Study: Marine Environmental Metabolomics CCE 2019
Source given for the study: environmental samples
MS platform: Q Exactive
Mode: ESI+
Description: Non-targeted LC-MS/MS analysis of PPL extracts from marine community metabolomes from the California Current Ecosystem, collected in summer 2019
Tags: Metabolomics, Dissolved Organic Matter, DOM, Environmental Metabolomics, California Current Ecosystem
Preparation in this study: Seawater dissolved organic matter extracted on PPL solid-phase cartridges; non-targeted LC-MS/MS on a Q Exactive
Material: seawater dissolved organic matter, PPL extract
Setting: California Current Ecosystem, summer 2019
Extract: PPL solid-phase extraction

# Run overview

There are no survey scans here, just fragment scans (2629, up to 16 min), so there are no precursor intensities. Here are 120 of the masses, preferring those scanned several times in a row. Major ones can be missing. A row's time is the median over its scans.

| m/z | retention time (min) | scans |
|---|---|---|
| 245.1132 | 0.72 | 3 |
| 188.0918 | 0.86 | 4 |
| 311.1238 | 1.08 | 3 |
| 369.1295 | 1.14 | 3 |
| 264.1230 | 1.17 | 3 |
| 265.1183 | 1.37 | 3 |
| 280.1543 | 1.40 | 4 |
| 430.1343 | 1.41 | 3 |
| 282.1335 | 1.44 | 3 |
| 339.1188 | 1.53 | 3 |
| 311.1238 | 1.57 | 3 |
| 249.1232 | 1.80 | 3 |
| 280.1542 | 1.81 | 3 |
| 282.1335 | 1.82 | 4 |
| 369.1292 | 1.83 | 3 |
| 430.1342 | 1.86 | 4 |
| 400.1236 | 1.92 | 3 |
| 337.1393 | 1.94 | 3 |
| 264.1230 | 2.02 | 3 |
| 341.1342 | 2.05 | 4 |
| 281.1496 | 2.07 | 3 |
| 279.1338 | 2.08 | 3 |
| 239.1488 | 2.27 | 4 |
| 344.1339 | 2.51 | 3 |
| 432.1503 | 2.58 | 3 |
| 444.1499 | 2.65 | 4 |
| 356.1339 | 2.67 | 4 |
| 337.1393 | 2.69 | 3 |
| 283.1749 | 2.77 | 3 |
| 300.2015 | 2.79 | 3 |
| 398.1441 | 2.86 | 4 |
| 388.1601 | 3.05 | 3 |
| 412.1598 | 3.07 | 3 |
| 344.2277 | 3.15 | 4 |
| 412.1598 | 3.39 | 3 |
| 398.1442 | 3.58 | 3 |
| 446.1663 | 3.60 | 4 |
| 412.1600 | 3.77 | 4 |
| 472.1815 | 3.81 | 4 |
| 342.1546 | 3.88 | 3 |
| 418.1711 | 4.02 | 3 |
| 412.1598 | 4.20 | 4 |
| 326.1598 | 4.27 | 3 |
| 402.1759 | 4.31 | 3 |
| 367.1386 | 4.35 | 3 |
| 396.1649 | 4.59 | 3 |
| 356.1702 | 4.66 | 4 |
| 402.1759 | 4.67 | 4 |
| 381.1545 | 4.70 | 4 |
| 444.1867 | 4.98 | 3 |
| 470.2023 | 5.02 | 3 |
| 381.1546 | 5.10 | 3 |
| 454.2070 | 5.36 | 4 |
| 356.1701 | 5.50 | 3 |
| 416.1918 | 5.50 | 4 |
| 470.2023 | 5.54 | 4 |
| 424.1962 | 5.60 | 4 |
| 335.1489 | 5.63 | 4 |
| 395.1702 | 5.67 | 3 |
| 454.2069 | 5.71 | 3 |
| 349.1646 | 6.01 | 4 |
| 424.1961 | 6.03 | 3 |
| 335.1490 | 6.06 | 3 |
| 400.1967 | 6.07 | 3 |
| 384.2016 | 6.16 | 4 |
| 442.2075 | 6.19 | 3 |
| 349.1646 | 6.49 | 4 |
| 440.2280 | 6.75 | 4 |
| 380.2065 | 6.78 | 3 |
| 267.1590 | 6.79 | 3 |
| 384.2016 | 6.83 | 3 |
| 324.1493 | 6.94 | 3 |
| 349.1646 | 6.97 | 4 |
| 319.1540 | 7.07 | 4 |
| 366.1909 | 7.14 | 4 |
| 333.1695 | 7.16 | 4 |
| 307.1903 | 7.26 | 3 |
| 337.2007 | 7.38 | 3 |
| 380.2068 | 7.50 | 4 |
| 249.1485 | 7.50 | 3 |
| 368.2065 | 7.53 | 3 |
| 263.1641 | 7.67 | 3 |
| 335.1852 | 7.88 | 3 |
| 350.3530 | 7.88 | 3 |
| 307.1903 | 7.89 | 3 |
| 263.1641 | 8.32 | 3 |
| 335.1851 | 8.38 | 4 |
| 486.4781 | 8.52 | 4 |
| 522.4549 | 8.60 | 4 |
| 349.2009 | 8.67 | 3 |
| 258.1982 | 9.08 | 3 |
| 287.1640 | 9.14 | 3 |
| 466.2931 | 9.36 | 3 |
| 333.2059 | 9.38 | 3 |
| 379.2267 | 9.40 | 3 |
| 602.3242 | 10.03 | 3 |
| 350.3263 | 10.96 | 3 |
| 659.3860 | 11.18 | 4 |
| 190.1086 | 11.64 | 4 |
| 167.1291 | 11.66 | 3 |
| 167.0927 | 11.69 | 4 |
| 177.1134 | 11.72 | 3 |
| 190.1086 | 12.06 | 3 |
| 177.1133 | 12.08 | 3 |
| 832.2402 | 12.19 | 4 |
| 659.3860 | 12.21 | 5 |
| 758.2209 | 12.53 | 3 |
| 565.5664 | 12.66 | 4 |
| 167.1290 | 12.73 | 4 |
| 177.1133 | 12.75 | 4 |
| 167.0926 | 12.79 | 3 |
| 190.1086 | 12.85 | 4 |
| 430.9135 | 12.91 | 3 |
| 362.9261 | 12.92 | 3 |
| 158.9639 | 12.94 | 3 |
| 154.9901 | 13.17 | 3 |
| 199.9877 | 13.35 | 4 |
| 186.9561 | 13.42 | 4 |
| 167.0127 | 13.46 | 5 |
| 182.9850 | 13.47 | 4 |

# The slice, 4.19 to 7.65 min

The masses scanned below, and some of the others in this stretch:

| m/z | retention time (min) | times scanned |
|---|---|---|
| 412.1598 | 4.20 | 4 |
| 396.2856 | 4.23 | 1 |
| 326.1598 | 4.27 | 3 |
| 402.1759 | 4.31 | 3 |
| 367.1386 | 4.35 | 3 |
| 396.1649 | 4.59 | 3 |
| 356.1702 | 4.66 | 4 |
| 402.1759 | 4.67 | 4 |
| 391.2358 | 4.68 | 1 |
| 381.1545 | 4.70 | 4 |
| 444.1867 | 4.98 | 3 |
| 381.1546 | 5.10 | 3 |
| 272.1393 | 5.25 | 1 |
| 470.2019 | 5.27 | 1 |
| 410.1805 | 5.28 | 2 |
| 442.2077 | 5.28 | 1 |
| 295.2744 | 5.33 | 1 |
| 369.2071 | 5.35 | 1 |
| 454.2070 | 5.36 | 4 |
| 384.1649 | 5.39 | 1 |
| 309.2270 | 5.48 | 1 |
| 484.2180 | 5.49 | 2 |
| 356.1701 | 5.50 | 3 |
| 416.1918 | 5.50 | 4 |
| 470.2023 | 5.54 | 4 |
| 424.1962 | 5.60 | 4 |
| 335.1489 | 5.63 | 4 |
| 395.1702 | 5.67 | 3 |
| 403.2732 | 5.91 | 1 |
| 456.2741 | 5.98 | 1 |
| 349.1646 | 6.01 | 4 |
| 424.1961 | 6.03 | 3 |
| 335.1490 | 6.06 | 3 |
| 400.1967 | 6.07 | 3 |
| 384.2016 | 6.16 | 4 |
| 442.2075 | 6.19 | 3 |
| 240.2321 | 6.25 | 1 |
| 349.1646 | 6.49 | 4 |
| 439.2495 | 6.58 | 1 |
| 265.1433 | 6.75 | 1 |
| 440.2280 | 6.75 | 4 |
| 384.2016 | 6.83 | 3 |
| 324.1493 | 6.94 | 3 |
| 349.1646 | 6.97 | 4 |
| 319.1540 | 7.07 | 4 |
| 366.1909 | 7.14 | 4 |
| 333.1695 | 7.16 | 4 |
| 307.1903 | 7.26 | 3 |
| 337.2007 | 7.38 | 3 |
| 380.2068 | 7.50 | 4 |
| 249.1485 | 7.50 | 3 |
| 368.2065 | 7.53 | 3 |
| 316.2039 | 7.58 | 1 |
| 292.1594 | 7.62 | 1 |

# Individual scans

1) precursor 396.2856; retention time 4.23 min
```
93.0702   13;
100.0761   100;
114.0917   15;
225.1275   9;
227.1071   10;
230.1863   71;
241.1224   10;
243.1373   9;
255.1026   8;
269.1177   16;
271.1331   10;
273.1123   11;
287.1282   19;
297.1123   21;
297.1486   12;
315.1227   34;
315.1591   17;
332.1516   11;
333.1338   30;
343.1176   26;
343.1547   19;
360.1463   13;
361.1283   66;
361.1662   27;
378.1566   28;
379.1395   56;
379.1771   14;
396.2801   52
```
By mass alone: 114.0917 C6H12NO+, 100.0761 C5H10NO+, 93.0702 C7H9+.

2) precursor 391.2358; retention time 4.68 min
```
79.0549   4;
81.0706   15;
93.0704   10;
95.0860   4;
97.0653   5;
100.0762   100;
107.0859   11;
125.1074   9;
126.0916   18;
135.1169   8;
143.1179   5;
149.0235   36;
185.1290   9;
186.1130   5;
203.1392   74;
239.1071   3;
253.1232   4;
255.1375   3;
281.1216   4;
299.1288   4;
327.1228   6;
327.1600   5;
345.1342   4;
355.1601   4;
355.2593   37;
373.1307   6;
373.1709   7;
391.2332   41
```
Precursor loses HCl to 355.2593. By mass alone: 143.1179 C7H15N2O+, 135.1169 C10H15+, 126.0916 C7H12NO+, 125.1074 C7H13N2+, 107.0859 C8H11+, 100.0762 C5H10NO+, 93.0704 C7H9+.

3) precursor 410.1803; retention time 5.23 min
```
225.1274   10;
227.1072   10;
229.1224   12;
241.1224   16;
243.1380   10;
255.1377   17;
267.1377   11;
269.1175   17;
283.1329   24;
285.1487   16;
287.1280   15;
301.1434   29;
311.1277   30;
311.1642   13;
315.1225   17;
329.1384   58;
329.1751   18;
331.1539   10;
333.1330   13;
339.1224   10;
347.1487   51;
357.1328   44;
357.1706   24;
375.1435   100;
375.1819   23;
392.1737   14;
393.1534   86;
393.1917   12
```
Ion C20H28NO8+, likely [M+NH4]+ of C20H24O8; structure open.

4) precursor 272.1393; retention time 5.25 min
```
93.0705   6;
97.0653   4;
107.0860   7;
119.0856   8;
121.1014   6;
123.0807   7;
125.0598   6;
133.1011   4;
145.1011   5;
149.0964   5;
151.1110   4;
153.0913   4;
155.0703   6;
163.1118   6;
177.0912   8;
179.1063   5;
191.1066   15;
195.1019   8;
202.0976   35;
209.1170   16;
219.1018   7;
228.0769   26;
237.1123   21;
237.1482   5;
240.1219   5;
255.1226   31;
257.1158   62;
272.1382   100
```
By mass alone: 163.1118 C11H15O+, 149.0964 C10H13O+, 125.0598 C7H9O2+, 123.0807 C8H11O+, 119.0856 C9H11+, 107.0860 C8H11+, 97.0653 C6H9O+, 93.0705 C7H9+.

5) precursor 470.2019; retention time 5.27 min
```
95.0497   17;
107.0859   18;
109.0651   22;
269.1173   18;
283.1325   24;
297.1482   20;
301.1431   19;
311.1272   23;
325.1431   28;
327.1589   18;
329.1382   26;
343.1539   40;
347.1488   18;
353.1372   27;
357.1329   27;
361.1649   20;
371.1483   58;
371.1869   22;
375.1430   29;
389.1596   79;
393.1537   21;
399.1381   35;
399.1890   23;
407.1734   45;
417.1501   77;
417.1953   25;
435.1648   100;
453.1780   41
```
The ion is C22H32NO10+.

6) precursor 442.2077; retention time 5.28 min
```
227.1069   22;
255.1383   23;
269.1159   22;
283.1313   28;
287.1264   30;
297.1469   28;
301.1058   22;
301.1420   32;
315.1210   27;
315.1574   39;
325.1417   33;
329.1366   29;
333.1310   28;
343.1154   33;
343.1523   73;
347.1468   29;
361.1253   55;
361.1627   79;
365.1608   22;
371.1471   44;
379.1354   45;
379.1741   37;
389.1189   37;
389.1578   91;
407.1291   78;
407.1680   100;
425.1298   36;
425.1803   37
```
The ion is C21H32NO9+. A better scan would help confirm this.

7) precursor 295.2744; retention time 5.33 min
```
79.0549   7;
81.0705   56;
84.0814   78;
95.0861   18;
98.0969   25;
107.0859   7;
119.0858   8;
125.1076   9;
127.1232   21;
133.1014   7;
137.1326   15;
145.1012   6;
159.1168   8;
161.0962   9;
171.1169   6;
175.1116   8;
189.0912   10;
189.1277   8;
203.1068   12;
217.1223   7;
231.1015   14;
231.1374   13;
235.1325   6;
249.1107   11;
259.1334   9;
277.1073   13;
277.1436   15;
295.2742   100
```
Tentative composition C18H35N2O+. Confidence 0.79.
Fragment ions:
- 79.0549 = C6H7+
- 81.0705 = C6H9+
- 84.0814 = C5H10N+
- 95.0861 = C7H11+
- 98.0969 = C6H12N+
- 107.0859 = C8H11+
- 119.0858 = C9H11+
- 125.1076 = C7H13N2+
- 127.1232 = C7H15N2+
- 137.1326 = C10H17+
- 159.1168 = C12H15+
- 161.0962 = C11H13O+
- 295.2742 = C18H35N2O+ precursor

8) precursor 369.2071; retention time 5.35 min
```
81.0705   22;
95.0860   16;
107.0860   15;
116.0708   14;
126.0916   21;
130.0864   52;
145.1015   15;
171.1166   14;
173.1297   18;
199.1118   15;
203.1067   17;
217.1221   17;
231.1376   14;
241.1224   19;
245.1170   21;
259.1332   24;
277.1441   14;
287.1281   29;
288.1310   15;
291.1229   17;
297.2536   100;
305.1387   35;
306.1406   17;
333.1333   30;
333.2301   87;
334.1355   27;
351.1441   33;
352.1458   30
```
By mass alone: 130.0864 C6H12NO2+, 126.0916 C7H12NO+, 116.0708 C5H10NO2+, 107.0860 C8H11+, 95.0860 C7H11+, 81.0705 C6H9+.

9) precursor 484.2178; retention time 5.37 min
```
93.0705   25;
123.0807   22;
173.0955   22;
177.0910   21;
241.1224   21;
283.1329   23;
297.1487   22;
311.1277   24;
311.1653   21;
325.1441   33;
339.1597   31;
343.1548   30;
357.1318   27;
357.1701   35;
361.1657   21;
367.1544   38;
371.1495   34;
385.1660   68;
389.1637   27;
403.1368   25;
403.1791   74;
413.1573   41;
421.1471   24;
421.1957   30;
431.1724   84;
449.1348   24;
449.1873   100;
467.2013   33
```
The ion is C23H34NO10+. Confidence 0.95.
Fragment ions:
- 93.0705 = C7H9+
- 123.0807 = C8H11O+
- 177.0910 = C11H13O2+
- 241.1224 = C16H17O2+
- 311.1653 = C20H23O3+
- 325.1441 = C20H21O4+
- 339.1597 = C21H23O4+
- 343.1548 = C20H23O5+
- 357.1701 = C21H25O5+
- 361.1657 = C20H25O6+
- 367.1544 = C22H23O5+
- 371.1495 = C21H23O6+
- 385.1660 = C22H25O6+
- 421.1957 = C18H31NO10+•
- 431.1724 = C23H27O8+

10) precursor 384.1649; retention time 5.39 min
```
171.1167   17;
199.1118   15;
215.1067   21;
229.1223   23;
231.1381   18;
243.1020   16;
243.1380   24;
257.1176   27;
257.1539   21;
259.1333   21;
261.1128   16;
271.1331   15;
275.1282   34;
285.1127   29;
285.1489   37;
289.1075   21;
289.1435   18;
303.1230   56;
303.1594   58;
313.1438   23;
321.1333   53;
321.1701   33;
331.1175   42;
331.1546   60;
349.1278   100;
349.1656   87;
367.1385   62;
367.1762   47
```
Ion C18H26NO8+, likely [M+NH4]+ of C18H22O8; structure open. Confidence 0.95.
Fragment ions:
- 171.1167 = C13H15+
- 199.1118 = C14H15O+
- 215.1067 = C14H15O2+
- 229.1223 = C15H17O2+
- 231.1381 = C15H19O2+
- 243.1020 = C15H15O3+
- 243.1380 = C16H19O2+
- 257.1176 = C16H17O3+
- 257.1539 = C17H21O2+
- 259.1333 = C16H19O3+
- 261.1128 = C15H17O4+
- 271.1331 = C17H19O3+
- 275.1282 = C16H19O4+
- 285.1127 = C17H17O4+
- 289.1075 = C16H17O5+
- 289.1435 = C17H21O4+
- 303.1230 = C17H19O5+
- 321.1333 = C17H21O6+
- 331.1175 = C18H19O6+

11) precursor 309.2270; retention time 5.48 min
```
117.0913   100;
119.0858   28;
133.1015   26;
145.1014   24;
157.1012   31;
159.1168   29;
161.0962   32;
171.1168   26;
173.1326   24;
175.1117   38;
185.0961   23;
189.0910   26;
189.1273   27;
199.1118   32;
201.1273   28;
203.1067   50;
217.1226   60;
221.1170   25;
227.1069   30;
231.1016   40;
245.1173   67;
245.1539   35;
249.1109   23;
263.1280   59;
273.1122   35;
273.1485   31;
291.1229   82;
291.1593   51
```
Ion C15H33O6+, likely [M+H]+ of C15H32O6; structure open. Much of the strong signal is not assigned to this ion.

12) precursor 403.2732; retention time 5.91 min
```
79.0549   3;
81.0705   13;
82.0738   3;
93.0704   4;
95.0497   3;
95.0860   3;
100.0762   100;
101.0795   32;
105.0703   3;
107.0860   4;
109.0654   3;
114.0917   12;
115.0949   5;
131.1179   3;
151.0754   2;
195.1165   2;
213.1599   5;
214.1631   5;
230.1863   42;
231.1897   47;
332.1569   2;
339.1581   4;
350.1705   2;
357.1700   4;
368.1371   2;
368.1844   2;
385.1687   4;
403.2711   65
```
Formula candidates: C19H39N4O3S+ 0.16. By mass alone: 114.0917 C6H12NO+, 100.0762 C5H10NO+, 81.0705 C6H9+.

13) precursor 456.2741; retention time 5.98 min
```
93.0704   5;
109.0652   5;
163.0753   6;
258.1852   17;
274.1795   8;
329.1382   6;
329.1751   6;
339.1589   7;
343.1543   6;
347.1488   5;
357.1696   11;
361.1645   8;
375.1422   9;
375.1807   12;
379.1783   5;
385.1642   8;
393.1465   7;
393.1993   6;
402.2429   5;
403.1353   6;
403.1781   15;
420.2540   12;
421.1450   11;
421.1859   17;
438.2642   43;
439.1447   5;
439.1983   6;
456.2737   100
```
The ion is C27H38NO5+.

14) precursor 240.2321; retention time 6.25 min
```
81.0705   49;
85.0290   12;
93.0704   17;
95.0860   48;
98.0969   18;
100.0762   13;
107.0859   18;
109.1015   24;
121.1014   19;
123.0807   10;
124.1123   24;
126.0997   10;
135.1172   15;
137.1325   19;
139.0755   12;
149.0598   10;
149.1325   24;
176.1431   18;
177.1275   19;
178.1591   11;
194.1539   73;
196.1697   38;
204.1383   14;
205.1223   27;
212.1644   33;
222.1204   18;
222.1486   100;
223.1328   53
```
The ion is C15H30NO+.

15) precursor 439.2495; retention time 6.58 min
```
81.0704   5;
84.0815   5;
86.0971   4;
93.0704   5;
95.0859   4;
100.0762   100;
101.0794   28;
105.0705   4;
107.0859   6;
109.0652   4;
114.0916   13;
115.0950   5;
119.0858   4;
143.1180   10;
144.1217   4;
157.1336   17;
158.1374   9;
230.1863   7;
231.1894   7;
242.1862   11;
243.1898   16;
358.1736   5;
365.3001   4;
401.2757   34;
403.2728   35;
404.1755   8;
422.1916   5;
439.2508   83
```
By mass alone: 157.1336 C8H17N2O+, 143.1180 C7H15N2O+, 114.0916 C6H12NO+, 107.0859 C8H11+, 100.0762 C5H10NO+.

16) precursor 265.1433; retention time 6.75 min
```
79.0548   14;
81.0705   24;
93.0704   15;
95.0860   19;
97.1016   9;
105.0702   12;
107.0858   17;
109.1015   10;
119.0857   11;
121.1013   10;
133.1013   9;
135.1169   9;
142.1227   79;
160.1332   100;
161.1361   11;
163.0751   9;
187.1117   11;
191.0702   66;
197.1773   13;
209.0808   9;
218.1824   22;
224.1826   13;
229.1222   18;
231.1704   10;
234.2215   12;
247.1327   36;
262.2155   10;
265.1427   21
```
Ion C15H21O4+, likely [M+H]+ of C15H20O4; structure open.

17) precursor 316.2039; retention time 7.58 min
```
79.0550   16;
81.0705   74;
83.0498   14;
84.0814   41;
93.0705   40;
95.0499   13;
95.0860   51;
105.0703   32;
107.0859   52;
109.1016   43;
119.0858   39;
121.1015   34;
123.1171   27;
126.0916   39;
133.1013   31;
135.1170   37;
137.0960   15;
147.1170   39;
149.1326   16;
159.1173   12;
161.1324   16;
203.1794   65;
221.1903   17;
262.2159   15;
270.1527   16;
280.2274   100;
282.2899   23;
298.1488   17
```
Precursor loses HCl to 280.2274. By mass alone: 159.1173 C12H15+, 149.1326 C11H17+, 147.1170 C11H15+, 137.0960 C9H13O+, 135.1170 C10H15+, 126.0916 C7H12NO+, 123.1171 C9H15+, 119.0858 C9H11+, 109.1016 C8H13+, 107.0859 C8H11+, 105.0703 C8H9+, 95.0860 C7H11+, 93.0705 C7H9+, 84.0814 C5H10N+, 83.0498 C5H7O+, 81.0705 C6H9+. Often a marker: 84.0814 (lysine or pipecolate immonium); isomers are possible.

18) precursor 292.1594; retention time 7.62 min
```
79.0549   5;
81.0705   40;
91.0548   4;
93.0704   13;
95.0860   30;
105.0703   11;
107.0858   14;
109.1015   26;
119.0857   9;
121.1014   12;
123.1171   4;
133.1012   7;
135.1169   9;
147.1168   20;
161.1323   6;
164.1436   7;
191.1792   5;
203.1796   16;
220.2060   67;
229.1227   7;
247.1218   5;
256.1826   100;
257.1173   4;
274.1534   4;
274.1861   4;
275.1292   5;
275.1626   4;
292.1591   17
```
Precursor loses HCl to 256.1826. By mass alone: 164.1436 C11H18N+, 147.1168 C11H15+, 135.1169 C10H15+, 119.0857 C9H11+, 109.1015 C8H13+, 107.0858 C8H11+, 105.0703 C8H9+, 95.0860 C7H11+, 93.0704 C7H9+, 81.0705 C6H9+.

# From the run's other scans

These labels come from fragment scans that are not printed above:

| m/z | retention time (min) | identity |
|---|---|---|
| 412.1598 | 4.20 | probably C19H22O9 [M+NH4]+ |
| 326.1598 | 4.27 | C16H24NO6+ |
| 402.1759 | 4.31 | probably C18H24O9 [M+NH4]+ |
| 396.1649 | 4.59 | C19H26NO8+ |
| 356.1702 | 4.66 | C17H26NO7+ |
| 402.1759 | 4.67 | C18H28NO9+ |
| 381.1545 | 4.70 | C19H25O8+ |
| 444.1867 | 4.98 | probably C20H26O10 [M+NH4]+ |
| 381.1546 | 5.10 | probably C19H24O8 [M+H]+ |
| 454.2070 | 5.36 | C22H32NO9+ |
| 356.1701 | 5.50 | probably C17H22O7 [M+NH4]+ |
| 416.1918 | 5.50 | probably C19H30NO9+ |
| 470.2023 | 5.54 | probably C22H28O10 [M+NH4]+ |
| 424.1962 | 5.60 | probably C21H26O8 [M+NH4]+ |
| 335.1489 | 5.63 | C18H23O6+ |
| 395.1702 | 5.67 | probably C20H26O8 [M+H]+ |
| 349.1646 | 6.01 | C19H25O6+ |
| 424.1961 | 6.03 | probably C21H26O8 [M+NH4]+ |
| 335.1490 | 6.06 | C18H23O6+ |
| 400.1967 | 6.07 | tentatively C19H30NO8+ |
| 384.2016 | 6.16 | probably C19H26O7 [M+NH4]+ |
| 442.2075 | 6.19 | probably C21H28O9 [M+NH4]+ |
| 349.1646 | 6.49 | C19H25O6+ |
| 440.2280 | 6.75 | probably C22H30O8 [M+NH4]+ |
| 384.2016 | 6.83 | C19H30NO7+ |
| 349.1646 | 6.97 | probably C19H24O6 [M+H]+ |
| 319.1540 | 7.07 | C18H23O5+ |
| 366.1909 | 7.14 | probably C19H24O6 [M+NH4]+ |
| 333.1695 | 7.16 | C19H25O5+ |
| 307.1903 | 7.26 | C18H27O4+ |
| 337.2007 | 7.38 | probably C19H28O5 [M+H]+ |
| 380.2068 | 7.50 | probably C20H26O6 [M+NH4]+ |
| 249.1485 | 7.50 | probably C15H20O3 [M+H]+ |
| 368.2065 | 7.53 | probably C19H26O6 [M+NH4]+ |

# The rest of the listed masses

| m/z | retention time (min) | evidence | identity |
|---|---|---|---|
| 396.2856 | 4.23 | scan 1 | unknown |
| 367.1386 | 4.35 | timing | probably [M+H-H2O]+ of the molecule that gives 402.1759 (C18H24O9) |
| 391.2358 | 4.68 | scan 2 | unknown |
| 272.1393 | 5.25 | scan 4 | unknown |
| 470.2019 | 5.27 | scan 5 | probably C22H32NO10+ |
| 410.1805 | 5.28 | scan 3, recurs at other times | probably C20H24O8 [M+NH4]+ (perhaps background, or a peak's tail) |
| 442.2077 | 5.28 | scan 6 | probably C21H32NO9+ |
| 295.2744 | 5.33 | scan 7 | tentatively C18H35N2O+ |
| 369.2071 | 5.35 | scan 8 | unknown |
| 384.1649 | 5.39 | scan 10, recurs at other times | probably C18H22O8 [M+NH4]+ (perhaps background, or a peak's tail) |
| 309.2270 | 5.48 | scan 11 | probably C15H32O6 [M+H]+ (the spectrum may be mixed) |
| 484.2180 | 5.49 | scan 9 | C23H34NO10+ |
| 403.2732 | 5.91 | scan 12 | unknown |
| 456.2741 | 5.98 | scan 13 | probably C27H38NO5+ |
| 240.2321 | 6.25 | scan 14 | probably C15H30NO+ |
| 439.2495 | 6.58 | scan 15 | unknown |
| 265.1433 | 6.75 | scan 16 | probably C15H20O4 [M+H]+ |
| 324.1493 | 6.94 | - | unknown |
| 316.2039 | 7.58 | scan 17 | unknown |
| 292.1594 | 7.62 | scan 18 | unknown |

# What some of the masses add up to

- At 4.31 min, 2 masses probably come from one molecule, C18H24O9: 402.1759 [M+NH4]+ and 367.1386 [M+H-H2O]+.